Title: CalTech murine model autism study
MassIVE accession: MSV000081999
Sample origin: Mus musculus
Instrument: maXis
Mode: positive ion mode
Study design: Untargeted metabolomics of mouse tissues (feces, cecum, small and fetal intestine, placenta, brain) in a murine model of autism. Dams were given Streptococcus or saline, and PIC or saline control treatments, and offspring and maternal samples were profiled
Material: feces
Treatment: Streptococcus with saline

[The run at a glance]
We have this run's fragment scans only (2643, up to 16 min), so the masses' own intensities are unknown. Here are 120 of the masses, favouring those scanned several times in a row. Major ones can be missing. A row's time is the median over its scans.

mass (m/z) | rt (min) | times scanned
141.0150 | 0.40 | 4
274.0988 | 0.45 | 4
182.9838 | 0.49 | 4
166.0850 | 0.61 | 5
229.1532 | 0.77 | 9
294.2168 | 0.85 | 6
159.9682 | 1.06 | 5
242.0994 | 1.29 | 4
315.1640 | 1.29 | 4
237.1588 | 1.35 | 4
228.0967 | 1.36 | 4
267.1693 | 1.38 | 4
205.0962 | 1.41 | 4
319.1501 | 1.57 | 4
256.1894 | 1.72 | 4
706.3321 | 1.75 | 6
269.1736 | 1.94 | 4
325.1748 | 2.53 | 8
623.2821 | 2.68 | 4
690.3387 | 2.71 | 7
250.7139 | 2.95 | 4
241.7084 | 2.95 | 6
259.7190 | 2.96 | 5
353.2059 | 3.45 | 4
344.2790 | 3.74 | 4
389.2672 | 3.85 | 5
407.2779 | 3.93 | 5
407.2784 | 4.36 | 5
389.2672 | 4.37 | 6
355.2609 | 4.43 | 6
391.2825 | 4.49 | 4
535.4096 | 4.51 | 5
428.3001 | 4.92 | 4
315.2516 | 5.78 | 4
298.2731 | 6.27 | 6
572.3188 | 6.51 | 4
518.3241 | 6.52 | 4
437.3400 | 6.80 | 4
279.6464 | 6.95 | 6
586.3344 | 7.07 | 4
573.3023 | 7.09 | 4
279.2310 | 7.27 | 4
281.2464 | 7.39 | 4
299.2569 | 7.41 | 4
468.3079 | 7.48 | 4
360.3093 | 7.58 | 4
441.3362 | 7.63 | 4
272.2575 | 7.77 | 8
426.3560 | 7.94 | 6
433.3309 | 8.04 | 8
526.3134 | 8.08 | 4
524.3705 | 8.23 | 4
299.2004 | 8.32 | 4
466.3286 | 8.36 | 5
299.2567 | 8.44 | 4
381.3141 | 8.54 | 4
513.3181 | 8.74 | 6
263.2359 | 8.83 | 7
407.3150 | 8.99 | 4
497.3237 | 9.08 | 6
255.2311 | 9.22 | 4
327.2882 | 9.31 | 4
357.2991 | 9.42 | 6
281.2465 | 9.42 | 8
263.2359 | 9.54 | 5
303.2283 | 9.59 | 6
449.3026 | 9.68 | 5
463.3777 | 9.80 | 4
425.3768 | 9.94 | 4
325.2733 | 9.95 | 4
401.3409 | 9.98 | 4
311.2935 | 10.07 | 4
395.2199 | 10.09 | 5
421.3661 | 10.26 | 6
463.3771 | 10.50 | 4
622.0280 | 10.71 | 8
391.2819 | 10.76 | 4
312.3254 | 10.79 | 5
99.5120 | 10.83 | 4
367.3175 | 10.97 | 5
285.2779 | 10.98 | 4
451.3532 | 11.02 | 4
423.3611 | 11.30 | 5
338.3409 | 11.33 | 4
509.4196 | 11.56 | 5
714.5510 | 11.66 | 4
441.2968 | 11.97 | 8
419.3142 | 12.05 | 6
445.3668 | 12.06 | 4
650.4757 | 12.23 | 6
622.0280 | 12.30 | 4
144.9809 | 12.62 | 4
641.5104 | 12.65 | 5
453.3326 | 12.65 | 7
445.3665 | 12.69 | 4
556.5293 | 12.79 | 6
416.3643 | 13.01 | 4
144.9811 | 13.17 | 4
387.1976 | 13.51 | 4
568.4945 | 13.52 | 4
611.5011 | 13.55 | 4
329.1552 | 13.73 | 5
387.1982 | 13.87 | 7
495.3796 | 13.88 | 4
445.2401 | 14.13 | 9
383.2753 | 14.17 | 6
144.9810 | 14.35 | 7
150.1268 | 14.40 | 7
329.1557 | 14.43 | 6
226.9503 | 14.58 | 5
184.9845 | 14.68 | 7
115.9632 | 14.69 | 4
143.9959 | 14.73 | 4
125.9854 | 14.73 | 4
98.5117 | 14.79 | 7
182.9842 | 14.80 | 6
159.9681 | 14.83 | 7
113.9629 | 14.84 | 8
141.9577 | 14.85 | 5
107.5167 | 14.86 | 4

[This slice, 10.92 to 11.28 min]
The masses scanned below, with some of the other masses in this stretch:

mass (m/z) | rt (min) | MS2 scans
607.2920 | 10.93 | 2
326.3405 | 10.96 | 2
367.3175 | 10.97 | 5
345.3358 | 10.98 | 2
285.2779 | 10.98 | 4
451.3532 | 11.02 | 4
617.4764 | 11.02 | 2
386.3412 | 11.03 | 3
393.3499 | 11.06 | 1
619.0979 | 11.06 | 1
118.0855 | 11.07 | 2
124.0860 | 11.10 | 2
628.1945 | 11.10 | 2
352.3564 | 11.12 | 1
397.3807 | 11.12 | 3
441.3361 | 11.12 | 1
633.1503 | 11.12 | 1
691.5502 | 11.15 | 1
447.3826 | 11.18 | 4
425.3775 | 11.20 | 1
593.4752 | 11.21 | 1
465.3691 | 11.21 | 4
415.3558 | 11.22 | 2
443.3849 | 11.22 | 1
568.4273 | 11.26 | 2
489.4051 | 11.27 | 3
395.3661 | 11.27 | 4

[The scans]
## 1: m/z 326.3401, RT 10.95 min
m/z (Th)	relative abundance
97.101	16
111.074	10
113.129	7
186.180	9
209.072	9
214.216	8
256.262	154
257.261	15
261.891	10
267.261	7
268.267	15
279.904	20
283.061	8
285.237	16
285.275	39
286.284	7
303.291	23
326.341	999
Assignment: [M+H]+ of C21H43NO; a weak lead is amylamine-C16:0, CCCCCCCCCCCCCCCC(=O)NCCCCC or something close to it. (p = 0.58).
Peaks: m/z 97.101 C7H13+; m/z 214.216 C13H28NO+; m/z 256.262 C16H34NO+ (loss of C5H10); m/z 326.341 C21H44NO+ (precursor)

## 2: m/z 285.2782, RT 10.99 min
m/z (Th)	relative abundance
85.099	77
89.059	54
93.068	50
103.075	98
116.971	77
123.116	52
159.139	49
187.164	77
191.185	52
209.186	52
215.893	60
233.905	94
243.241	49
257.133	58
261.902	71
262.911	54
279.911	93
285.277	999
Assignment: The ion is C18H37O2+.

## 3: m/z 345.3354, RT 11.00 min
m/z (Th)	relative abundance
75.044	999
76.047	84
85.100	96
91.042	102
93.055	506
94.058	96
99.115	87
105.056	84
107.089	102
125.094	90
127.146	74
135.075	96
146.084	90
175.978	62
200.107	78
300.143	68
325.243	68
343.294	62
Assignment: A weak lead: MG O-18:0, C21H44O3, [M+H]+. (p = 0.63).
Peaks: m/z 75.044 C3H7O2+; m/z 85.100 C6H13+; m/z 93.055 C3H9O3+

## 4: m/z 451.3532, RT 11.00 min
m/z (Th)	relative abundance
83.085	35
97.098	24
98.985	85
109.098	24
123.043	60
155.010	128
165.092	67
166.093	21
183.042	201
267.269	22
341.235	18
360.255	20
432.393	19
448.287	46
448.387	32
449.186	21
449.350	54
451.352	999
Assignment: The ion is C29H48NaO2+. This ion alone may not settle the call.

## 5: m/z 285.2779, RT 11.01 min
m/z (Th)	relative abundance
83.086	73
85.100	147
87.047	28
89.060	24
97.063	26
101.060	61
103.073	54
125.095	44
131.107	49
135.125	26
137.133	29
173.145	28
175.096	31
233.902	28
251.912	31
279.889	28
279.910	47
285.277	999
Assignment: The ion is C18H37O2+.

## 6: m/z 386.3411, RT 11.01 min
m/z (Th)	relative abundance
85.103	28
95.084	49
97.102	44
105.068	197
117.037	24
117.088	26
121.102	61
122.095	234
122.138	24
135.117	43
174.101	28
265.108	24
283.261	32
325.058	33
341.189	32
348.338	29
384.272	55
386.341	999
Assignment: Likely formula C26H43NO ([M+H]+, ion C26H44NO+).

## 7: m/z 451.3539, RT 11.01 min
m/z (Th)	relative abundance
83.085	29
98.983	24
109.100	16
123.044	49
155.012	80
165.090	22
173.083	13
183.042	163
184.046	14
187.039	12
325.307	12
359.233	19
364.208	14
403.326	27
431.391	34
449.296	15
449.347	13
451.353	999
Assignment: The ion is C29H48NaO2+. This ion alone may not settle the call. (p = 0.96).
Peaks: m/z 83.085 C6H11+; m/z 109.100 C8H13+; m/z 123.044 C7H7O2+; m/z 165.090 C10H13O2+; m/z 183.042 C10H8NaO2+; m/z 325.307 C21H41O2+; m/z 451.353 C29H48NaO2+ (precursor)

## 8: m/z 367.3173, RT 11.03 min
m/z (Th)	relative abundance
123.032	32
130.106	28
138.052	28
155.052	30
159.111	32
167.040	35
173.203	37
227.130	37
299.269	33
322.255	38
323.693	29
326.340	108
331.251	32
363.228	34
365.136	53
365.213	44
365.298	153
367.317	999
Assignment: Comes out with scan 3, and the two masses fit one molecule, C21H44O3, as [M+H]+ there and [M+Na]+ here. That would make the ion C21H44NaO3+.

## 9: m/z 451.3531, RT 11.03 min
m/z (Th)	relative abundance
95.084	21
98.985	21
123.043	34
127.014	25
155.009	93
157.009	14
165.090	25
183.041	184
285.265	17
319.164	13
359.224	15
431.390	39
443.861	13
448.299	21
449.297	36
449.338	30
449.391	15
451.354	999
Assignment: The ion is C29H48NaO2+. This ion alone may not settle the call. (p = 0.96).
Peaks: m/z 95.084 C7H11+; m/z 123.043 C7H7O2+; m/z 127.014 C7H4NaO+; m/z 165.090 C10H13O2+; m/z 183.041 C10H8NaO2+; m/z 451.354 C29H48NaO2+ (precursor)

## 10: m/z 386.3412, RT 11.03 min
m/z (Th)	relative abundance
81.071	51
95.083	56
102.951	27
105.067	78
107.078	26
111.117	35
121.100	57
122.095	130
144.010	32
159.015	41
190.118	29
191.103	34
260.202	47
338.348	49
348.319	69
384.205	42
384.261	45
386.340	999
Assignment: Tentative composition C26H44NO+.

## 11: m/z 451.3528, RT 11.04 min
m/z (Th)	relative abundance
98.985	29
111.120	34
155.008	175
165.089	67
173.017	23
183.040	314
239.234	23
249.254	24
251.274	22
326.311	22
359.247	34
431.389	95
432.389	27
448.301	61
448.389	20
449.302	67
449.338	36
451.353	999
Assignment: The ion is C29H48NaO2+. This ion alone may not settle the call.

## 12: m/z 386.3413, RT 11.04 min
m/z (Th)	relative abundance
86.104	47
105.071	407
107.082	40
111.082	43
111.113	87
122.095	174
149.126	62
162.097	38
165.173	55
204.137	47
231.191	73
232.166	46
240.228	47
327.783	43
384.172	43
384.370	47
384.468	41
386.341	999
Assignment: Likely formula C26H43NO ([M+H]+, ion C26H44NO+).

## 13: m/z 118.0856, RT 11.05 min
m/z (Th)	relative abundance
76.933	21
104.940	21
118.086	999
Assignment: Tentative composition C5H12NO2+.

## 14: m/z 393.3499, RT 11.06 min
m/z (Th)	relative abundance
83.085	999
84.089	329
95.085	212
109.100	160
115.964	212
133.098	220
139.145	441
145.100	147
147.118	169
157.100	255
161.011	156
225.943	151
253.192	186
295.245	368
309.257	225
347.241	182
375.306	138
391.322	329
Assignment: Low-mass fragments fit 157.100 C12H13+, 145.100 C11H13+, 109.100 C8H13+, 95.085 C7H11+, 83.085 C6H11+. No formula scored well. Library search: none.

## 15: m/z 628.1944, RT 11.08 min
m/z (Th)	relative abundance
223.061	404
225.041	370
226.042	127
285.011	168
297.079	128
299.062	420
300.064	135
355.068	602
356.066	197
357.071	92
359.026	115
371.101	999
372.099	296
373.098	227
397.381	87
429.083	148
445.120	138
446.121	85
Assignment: Likely siloxane background ion. (p = 0.95)

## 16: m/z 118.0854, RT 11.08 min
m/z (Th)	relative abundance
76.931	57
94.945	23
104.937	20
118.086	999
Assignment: Tentative composition C5H12NO2+. A better scan would help confirm this.

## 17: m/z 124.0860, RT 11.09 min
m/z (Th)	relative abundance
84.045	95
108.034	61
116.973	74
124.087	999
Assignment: The ion is C6H10N3+. A better scan would help confirm this.

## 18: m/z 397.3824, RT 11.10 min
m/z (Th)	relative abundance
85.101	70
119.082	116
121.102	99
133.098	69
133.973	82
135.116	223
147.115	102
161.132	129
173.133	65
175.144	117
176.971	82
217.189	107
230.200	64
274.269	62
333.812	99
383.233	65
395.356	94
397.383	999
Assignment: Tentative composition C29H49+.

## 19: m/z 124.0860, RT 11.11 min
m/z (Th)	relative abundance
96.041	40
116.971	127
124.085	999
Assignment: The ion is C6H10N3+. A better scan would help confirm this.

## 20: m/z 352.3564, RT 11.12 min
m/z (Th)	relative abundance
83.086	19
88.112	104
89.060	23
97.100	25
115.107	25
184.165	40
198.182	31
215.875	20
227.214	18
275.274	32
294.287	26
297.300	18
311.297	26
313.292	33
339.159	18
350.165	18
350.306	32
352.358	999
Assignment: Tentative composition C23H46NO+.

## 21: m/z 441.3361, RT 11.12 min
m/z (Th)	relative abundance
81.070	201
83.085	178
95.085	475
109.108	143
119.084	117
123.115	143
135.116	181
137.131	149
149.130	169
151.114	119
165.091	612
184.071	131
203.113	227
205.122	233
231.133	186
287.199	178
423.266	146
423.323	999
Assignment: The ion is C29H45O3+. (p = 0.97).
Peaks: m/z 81.070 C6H9+; m/z 83.085 C6H11+; m/z 95.085 C7H11+; m/z 119.084 C9H11+; m/z 123.115 C9H15+; m/z 135.116 C10H15+; m/z 165.091 C10H13O2+; m/z 205.122 C13H17O2+; m/z 287.199 C19H27O2+; m/z 423.323 C29H43O2+ (loss of H2O)
Ranked candidates for C29H44O3 [M+H]+: Vatiquinone, CC(C)=CCCC(C)=CCCC(C)=CCCC(C)(O)CCC1=C(C)C(=O)C(C)=C(C)C1=O (32%); 13'-hydroxy-alpha-tocotrienol, CC(=CCCC(C)=CCCC(C)=CCCC1(C)CCc2c(C)c(O)c(C)c(C)c2O1)CO (8%); none of these (60%)

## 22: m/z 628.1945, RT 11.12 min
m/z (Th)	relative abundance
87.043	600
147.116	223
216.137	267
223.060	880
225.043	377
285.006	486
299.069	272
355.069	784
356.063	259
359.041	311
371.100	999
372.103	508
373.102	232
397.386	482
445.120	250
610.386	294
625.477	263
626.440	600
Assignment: Likely siloxane background ion. A better scan would help confirm this. (p = 0.93)

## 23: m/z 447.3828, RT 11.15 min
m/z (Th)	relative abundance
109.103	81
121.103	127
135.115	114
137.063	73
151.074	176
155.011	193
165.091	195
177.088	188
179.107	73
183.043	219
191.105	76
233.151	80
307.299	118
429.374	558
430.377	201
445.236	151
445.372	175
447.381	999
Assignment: Likely formula C29H50O3 ([M+H]+, ion C29H51O3+).

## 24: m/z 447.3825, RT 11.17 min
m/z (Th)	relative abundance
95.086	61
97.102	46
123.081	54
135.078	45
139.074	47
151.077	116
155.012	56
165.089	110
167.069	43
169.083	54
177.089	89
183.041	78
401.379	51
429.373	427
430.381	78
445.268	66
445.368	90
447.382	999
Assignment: Tentative composition C29H51O3+.

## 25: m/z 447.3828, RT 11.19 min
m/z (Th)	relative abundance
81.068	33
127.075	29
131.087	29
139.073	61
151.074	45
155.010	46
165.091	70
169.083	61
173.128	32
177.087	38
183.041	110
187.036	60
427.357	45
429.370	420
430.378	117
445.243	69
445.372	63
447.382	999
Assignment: The ion is C29H51O3+.

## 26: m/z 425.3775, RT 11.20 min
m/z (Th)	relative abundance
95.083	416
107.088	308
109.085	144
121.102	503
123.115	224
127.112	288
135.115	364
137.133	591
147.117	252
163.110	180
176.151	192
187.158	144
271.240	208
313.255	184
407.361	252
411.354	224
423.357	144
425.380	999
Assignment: Low-mass fragments fit 147.117 C11H15+, 123.115 C9H15+. No formula scored well. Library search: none.

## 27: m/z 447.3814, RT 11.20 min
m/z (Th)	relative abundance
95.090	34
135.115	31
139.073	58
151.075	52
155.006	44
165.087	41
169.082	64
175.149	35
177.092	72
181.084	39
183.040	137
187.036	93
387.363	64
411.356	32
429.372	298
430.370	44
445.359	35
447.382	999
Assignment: The ion is C29H51O3+.

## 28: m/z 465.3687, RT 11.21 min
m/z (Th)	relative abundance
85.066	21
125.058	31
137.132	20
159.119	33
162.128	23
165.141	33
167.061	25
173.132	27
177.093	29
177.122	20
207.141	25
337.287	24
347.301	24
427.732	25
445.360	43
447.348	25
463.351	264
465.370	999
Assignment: Neutral losses: HF to 445.360. Low-mass fragments fit 173.132 C13H17+, 162.128 C11H16N+, 137.132 C10H17+. No formula scored well. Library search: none.

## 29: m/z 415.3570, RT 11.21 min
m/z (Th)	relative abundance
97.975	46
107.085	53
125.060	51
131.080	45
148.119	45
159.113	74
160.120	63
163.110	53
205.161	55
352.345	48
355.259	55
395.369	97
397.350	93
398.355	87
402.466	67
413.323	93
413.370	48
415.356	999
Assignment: Tentative composition C28H47O2+. A better scan would help confirm this.

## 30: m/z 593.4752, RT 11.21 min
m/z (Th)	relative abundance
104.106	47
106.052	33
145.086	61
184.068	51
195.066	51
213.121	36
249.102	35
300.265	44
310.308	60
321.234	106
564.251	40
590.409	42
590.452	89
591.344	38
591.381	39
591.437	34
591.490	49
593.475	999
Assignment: Low-mass fragments fit 145.086 C7H13O3+, 104.106 C5H14NO+. Often a marker: 104.106 (choline); isomers are possible. No formula scored well. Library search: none.

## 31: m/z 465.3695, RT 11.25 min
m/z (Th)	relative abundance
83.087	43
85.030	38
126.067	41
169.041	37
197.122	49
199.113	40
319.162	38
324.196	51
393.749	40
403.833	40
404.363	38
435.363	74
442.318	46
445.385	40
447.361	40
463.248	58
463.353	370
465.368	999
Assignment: Formula candidates: C32H49O2+, score 0.19. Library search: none.

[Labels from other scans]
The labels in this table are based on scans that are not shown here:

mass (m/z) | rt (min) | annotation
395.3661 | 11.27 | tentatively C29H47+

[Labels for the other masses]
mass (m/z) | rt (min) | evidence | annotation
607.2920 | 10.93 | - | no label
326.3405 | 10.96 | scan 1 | tentatively amylamine-C16:0 or an isomer, C21H43NO [M+H]+, usually a lab contaminant
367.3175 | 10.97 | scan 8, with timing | probably [M+Na]+ of the molecule that gives 345.3358 (tentatively MG O-18:0)
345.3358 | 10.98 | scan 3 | tentatively MG O-18:0, C21H44O3 [M+H]+
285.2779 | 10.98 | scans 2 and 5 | probably C18H37O2+
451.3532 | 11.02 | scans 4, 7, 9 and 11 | probably C29H48NaO2+
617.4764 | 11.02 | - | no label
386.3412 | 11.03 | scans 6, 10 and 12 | probably C26H43NO [M+H]+
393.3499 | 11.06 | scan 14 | no label
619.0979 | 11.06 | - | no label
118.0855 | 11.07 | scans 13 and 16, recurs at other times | tentatively C5H12NO2+ (perhaps background, or a peak's tail)
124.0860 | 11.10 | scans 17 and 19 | probably C6H10N3+
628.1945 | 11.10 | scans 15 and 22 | probably a siloxane background ion
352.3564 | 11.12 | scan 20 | tentatively C23H46NO+
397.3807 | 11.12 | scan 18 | tentatively C29H49+
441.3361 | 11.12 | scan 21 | C29H45O3+
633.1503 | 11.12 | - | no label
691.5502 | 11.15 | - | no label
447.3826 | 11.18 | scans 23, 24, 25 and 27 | probably C29H50O3 [M+H]+
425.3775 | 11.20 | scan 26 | no label
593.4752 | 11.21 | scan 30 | no label
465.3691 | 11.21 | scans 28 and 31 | no label
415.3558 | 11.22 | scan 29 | tentatively C28H47O2+
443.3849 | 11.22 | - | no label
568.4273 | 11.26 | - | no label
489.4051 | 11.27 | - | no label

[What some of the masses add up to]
- At 10.98 min, 2 masses probably come from one molecule, tentatively MG O-18:0 (C21H44O3): 345.3358 [M+H]+ and 367.3175 [M+Na]+.